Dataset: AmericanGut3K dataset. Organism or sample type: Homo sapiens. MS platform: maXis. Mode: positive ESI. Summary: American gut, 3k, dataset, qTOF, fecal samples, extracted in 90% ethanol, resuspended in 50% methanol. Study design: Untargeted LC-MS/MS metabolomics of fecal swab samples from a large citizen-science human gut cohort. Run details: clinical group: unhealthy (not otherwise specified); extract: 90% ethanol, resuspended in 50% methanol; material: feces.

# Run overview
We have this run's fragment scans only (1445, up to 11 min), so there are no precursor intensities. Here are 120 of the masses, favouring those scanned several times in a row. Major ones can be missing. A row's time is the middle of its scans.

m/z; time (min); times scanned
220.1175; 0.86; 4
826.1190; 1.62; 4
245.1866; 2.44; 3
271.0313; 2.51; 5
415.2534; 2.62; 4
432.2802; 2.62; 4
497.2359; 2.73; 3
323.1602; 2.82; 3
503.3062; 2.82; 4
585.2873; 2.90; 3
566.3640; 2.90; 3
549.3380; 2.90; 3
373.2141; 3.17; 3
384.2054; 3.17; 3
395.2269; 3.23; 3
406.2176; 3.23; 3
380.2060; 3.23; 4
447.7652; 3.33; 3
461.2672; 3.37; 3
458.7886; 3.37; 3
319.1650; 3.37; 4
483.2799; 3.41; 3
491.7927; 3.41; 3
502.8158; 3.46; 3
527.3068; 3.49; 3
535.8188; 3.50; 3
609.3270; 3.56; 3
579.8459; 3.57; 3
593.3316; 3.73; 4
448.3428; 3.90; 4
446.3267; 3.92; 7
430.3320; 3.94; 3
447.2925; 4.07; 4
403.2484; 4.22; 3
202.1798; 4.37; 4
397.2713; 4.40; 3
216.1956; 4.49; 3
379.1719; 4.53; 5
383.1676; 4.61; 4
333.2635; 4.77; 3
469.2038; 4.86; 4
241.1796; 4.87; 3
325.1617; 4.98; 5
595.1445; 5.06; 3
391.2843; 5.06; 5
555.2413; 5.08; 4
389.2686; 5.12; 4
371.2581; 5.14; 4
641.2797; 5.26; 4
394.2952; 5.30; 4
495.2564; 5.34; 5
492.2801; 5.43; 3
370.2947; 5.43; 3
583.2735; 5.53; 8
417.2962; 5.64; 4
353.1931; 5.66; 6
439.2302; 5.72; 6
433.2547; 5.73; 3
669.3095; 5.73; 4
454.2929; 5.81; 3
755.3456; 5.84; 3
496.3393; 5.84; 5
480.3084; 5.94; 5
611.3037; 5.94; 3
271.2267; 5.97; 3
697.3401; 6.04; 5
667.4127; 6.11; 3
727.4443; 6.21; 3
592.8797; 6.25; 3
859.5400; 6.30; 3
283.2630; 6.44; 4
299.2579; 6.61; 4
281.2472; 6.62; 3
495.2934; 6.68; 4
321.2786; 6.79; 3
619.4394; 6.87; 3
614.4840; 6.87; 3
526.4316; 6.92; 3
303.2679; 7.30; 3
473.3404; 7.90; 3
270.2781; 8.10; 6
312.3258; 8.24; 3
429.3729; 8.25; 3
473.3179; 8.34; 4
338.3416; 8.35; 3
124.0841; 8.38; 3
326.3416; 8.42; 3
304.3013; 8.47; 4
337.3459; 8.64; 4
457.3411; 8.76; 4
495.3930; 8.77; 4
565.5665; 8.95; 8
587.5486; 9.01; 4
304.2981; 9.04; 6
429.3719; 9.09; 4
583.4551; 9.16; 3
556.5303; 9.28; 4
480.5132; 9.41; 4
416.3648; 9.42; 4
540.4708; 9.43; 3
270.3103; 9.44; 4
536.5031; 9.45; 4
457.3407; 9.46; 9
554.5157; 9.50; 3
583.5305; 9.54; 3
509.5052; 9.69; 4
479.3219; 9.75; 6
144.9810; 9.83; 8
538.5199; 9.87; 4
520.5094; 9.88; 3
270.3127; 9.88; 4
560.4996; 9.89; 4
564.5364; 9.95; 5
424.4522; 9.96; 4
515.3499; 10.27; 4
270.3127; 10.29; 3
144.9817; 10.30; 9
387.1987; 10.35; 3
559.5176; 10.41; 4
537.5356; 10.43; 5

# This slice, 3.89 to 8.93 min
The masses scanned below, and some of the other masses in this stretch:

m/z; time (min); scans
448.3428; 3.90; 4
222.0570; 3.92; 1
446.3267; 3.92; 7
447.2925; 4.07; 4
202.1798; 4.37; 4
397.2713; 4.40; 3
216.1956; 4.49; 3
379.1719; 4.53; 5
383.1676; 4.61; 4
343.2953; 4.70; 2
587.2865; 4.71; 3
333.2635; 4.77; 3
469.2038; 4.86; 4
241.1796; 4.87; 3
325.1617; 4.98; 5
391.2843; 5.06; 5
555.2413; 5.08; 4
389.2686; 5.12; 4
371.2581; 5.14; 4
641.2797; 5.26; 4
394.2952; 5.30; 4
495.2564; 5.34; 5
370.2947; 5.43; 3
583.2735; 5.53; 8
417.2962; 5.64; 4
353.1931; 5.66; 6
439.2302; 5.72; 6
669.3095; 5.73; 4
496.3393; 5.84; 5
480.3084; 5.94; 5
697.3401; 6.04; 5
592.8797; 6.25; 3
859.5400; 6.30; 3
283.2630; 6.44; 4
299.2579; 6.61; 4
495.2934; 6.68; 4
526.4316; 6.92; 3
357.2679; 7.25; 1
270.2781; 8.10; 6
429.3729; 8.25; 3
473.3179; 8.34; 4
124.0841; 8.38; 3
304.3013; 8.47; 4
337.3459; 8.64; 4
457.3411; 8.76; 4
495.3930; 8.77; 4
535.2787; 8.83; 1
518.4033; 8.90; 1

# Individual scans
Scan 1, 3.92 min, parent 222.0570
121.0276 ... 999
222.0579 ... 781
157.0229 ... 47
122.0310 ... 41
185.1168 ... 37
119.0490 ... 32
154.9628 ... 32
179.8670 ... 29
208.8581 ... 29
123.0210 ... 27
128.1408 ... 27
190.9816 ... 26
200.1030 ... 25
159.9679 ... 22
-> Candidate ion formulas, none certain: C11H12NO2S+ 0.11. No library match.

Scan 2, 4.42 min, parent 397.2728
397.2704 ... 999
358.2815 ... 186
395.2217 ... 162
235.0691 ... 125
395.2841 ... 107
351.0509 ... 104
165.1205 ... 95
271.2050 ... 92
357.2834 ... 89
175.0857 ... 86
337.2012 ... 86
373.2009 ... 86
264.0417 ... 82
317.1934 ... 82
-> Tentative composition C26H37O3+. This scan alone may not settle the call.

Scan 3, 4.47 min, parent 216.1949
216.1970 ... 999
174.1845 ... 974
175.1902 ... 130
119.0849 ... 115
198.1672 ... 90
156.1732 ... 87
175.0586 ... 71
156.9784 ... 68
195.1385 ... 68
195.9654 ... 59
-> Precursor loses C2H2O to 174.1845. Small ions: 174.1845 C10H24NO+. Candidate ion formulas, none certain: C12H26NO2+ 0.09. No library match.

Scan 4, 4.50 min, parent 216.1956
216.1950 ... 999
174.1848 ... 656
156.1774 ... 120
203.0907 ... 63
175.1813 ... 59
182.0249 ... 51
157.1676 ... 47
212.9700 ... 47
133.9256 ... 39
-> Likely formula C12H25NO2 ([M+H]+, ion C12H26NO2+). This scan alone may not settle the call.
Structure candidates for C12H25NO2 [M+H]+, most likely first:
  CC(=O)NCCCCCCCCCCO (in silico) 0.09
  CC(=O)OCCCCCCCCCCN (in silico) 0.04
  none of these 0.87
Fragment ions:
  m/z 216.1950 precursor
  m/z 174.1848 C10H24NO+ (C2H2O lost)

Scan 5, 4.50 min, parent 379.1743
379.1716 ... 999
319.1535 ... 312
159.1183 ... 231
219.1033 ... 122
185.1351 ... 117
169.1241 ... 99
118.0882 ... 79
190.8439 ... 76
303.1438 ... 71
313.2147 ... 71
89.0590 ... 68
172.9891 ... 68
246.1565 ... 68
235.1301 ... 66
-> Tentative composition C20H27O7+. This scan alone may not settle the call.

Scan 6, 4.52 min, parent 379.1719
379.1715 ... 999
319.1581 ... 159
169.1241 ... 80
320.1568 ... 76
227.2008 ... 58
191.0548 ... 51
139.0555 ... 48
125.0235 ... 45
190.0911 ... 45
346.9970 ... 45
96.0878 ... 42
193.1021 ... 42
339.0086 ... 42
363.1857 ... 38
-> Tentative composition C18H28NaO7+. This scan alone may not settle the call.

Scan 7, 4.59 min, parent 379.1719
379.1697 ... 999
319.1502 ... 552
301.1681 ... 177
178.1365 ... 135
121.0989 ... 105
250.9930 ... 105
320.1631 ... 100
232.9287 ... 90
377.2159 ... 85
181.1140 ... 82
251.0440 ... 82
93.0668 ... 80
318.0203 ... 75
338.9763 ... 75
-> Tentative composition C18H28NaO7+.

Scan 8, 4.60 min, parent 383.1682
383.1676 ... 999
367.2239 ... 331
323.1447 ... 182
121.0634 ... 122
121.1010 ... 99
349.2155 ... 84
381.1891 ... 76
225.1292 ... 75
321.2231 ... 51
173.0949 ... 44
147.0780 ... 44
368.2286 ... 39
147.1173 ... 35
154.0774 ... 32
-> Tentative composition C17H28NaO8+. This scan alone may not settle the call.

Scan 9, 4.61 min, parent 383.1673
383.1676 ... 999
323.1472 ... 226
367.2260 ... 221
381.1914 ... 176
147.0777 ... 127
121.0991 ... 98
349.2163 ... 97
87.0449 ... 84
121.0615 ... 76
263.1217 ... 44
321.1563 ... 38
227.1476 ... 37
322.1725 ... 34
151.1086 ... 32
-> Tentative composition C17H28NaO8+.

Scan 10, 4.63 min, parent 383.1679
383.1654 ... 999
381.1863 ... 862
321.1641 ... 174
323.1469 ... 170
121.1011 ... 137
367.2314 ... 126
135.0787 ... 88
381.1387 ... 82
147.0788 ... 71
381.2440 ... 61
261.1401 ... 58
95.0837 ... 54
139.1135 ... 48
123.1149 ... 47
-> Tentative composition C17H28NaO8+.

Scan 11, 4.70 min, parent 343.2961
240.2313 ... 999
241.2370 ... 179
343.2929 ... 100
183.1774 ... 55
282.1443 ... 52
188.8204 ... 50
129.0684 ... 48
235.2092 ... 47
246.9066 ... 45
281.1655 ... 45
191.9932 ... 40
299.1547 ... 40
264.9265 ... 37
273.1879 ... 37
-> Ion formula C19H39N2O3+; adduct and structure open. This scan alone may not settle the call.
Fragment ions:
  m/z 343.2929 precursor
  m/z 240.2313 C15H30NO+

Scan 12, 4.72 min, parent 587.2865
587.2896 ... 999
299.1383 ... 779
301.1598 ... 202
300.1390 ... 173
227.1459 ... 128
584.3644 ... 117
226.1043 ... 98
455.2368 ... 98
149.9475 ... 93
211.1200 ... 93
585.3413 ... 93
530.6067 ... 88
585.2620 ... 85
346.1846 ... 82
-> Tentative composition C33H39N4O6+. Likely class: Tetrapyrroles and derivatives.
Structure candidates for C33H38N4O6 [M+H]+, most likely first:
  CC=C1C(=Cc2[nH]c(C=c3[nH]c(=CC4=NC(=O)C(CC)=C4C)c(C)c3CCC(=O)O)c(CCC(=O)O)c2C)N=C(O)C1C 0.16
  C=Cc1c(CC2=NC(=O)C(CCC(=O)O)=C2C)[nH]c(Cc2[nH]c(CC3=NC(=O)C(CCC(=O)O)=C3C)c(C)c2CC)c1C 0.04
  none of these 0.80
Fragment ions:
  m/z 587.2896 precursor
  m/z 455.2368 C32H29N3+•
  m/z 346.1846 C14H26N4O6+•
  m/z 301.1598 C22H21O+
  m/z 299.1383 C17H19N2O3+
  m/z 226.1043 C6H16N3O6+
  m/z 211.1200 C11H17NO3+•

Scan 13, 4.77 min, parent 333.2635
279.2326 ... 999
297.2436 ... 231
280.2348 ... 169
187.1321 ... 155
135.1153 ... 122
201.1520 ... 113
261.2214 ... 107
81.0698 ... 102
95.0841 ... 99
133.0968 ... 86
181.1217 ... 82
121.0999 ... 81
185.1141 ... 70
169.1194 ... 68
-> Likely formula C18H36O5 ([M+H]+, ion C18H37O5+). This scan alone may not settle the call.
Structure candidates for C18H36O5 [M+H]+, most likely first:
  Isophloionolic acid, O=C(O)CCCCCCCC(O)C(O)CCCCCCCCO 0.13
  9,10,13-trihydroxystearic acid, CCCCCC(O)CCC(O)C(O)CCCCCCCC(=O)O 0.05
  9,10,12-trihydroxyoctadecanoic acid, CCCCCCC(O)CC(O)C(O)CCCCCCCC(=O)O 0.04
  none of these 0.78
Fragment ions:
  m/z 297.2436 C18H33O3+ (2 H2O lost)
  m/z 279.2326 C18H31O2+ (3 H2O lost)
  m/z 261.2214 C18H29O+
  m/z 187.1321 C10H19O3+
  m/z 181.1217 C11H17O2+
  m/z 121.0999 C9H13+
  m/z 81.0698 C6H9+

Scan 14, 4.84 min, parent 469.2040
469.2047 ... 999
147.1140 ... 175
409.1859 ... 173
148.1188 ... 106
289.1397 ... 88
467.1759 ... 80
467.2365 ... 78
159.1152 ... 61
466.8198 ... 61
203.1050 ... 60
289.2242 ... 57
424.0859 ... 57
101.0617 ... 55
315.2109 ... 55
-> Tentative composition C21H34NaO10+.

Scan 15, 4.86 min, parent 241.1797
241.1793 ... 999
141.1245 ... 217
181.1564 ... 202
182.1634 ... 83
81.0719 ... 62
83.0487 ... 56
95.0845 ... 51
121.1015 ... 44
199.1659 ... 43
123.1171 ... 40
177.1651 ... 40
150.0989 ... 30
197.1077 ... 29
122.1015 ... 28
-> Ion formula C14H25O3+; adduct and structure open. This scan alone may not settle the call.

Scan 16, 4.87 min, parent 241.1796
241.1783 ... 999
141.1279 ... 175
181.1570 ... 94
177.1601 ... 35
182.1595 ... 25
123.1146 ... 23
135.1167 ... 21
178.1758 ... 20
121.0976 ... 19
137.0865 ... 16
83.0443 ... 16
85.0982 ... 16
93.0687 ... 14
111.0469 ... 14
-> Ion formula C14H25O3+; adduct and structure open. This scan alone may not settle the call.

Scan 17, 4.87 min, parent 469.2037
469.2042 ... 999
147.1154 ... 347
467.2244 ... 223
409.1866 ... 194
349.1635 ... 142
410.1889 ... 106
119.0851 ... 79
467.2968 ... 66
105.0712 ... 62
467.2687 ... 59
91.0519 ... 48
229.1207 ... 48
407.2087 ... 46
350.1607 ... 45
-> Tentative composition C21H34NaO10+.

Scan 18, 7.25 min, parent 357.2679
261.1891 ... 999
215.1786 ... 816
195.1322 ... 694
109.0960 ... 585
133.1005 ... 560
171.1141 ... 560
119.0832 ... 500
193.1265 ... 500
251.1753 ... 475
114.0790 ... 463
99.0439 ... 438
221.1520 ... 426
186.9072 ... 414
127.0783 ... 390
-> Small ions: 133.1005 C10H13+. No formula scored well. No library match.

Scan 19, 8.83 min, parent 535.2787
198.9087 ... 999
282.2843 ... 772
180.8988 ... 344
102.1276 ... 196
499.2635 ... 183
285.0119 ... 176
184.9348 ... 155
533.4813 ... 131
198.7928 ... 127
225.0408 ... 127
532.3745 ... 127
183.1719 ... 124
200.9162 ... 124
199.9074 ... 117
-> Small ions: 102.1276 C6H16N+. No formula scored well. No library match.

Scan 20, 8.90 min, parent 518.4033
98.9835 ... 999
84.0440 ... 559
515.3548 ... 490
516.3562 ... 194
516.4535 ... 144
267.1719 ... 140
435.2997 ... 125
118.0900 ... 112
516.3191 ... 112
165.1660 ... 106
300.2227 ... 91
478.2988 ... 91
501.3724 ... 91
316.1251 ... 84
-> Small ions: 84.0440 C4H6NO+. Often a marker: 84.0440 (glutamate or glutamine fragment); isomers are possible. No formula scored well. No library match.

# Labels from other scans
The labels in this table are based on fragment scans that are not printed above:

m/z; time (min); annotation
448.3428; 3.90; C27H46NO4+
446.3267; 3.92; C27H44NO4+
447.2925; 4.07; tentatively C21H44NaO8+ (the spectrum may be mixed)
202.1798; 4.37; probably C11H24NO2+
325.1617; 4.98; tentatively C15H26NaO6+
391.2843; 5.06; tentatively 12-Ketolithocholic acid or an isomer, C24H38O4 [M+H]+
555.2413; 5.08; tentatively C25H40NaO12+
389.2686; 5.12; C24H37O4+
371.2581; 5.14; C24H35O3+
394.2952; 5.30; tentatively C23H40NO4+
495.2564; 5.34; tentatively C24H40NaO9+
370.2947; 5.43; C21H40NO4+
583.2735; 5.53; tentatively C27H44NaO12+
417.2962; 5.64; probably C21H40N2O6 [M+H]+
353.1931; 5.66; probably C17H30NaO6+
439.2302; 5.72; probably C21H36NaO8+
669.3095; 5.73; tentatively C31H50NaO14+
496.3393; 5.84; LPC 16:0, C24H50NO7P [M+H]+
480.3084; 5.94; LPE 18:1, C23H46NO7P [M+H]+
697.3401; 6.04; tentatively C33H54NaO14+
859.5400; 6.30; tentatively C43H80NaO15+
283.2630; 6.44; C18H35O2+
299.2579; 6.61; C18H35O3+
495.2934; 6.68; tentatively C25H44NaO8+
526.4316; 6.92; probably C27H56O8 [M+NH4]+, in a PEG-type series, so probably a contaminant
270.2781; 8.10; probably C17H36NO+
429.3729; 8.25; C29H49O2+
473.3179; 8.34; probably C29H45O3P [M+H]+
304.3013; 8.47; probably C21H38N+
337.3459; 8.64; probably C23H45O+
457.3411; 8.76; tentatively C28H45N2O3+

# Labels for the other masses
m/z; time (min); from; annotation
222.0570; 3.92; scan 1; unassigned
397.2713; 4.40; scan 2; tentatively C26H37O3+
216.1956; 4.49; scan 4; probably C12H25NO2 [M+H]+
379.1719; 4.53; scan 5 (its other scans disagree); tentatively C20H27O7+
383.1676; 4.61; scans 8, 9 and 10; tentatively C17H28NaO8+
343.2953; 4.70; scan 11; probably C19H39N2O3+
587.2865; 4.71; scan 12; tentatively C33H39N4O6+
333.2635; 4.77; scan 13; probably C18H36O5 [M+H]+
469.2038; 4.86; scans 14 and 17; tentatively C21H34NaO10+
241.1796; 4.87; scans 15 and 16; probably C14H25O3+
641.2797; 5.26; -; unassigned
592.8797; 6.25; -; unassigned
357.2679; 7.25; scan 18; unassigned
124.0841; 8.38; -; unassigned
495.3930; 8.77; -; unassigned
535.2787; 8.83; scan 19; unassigned
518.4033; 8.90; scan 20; unassigned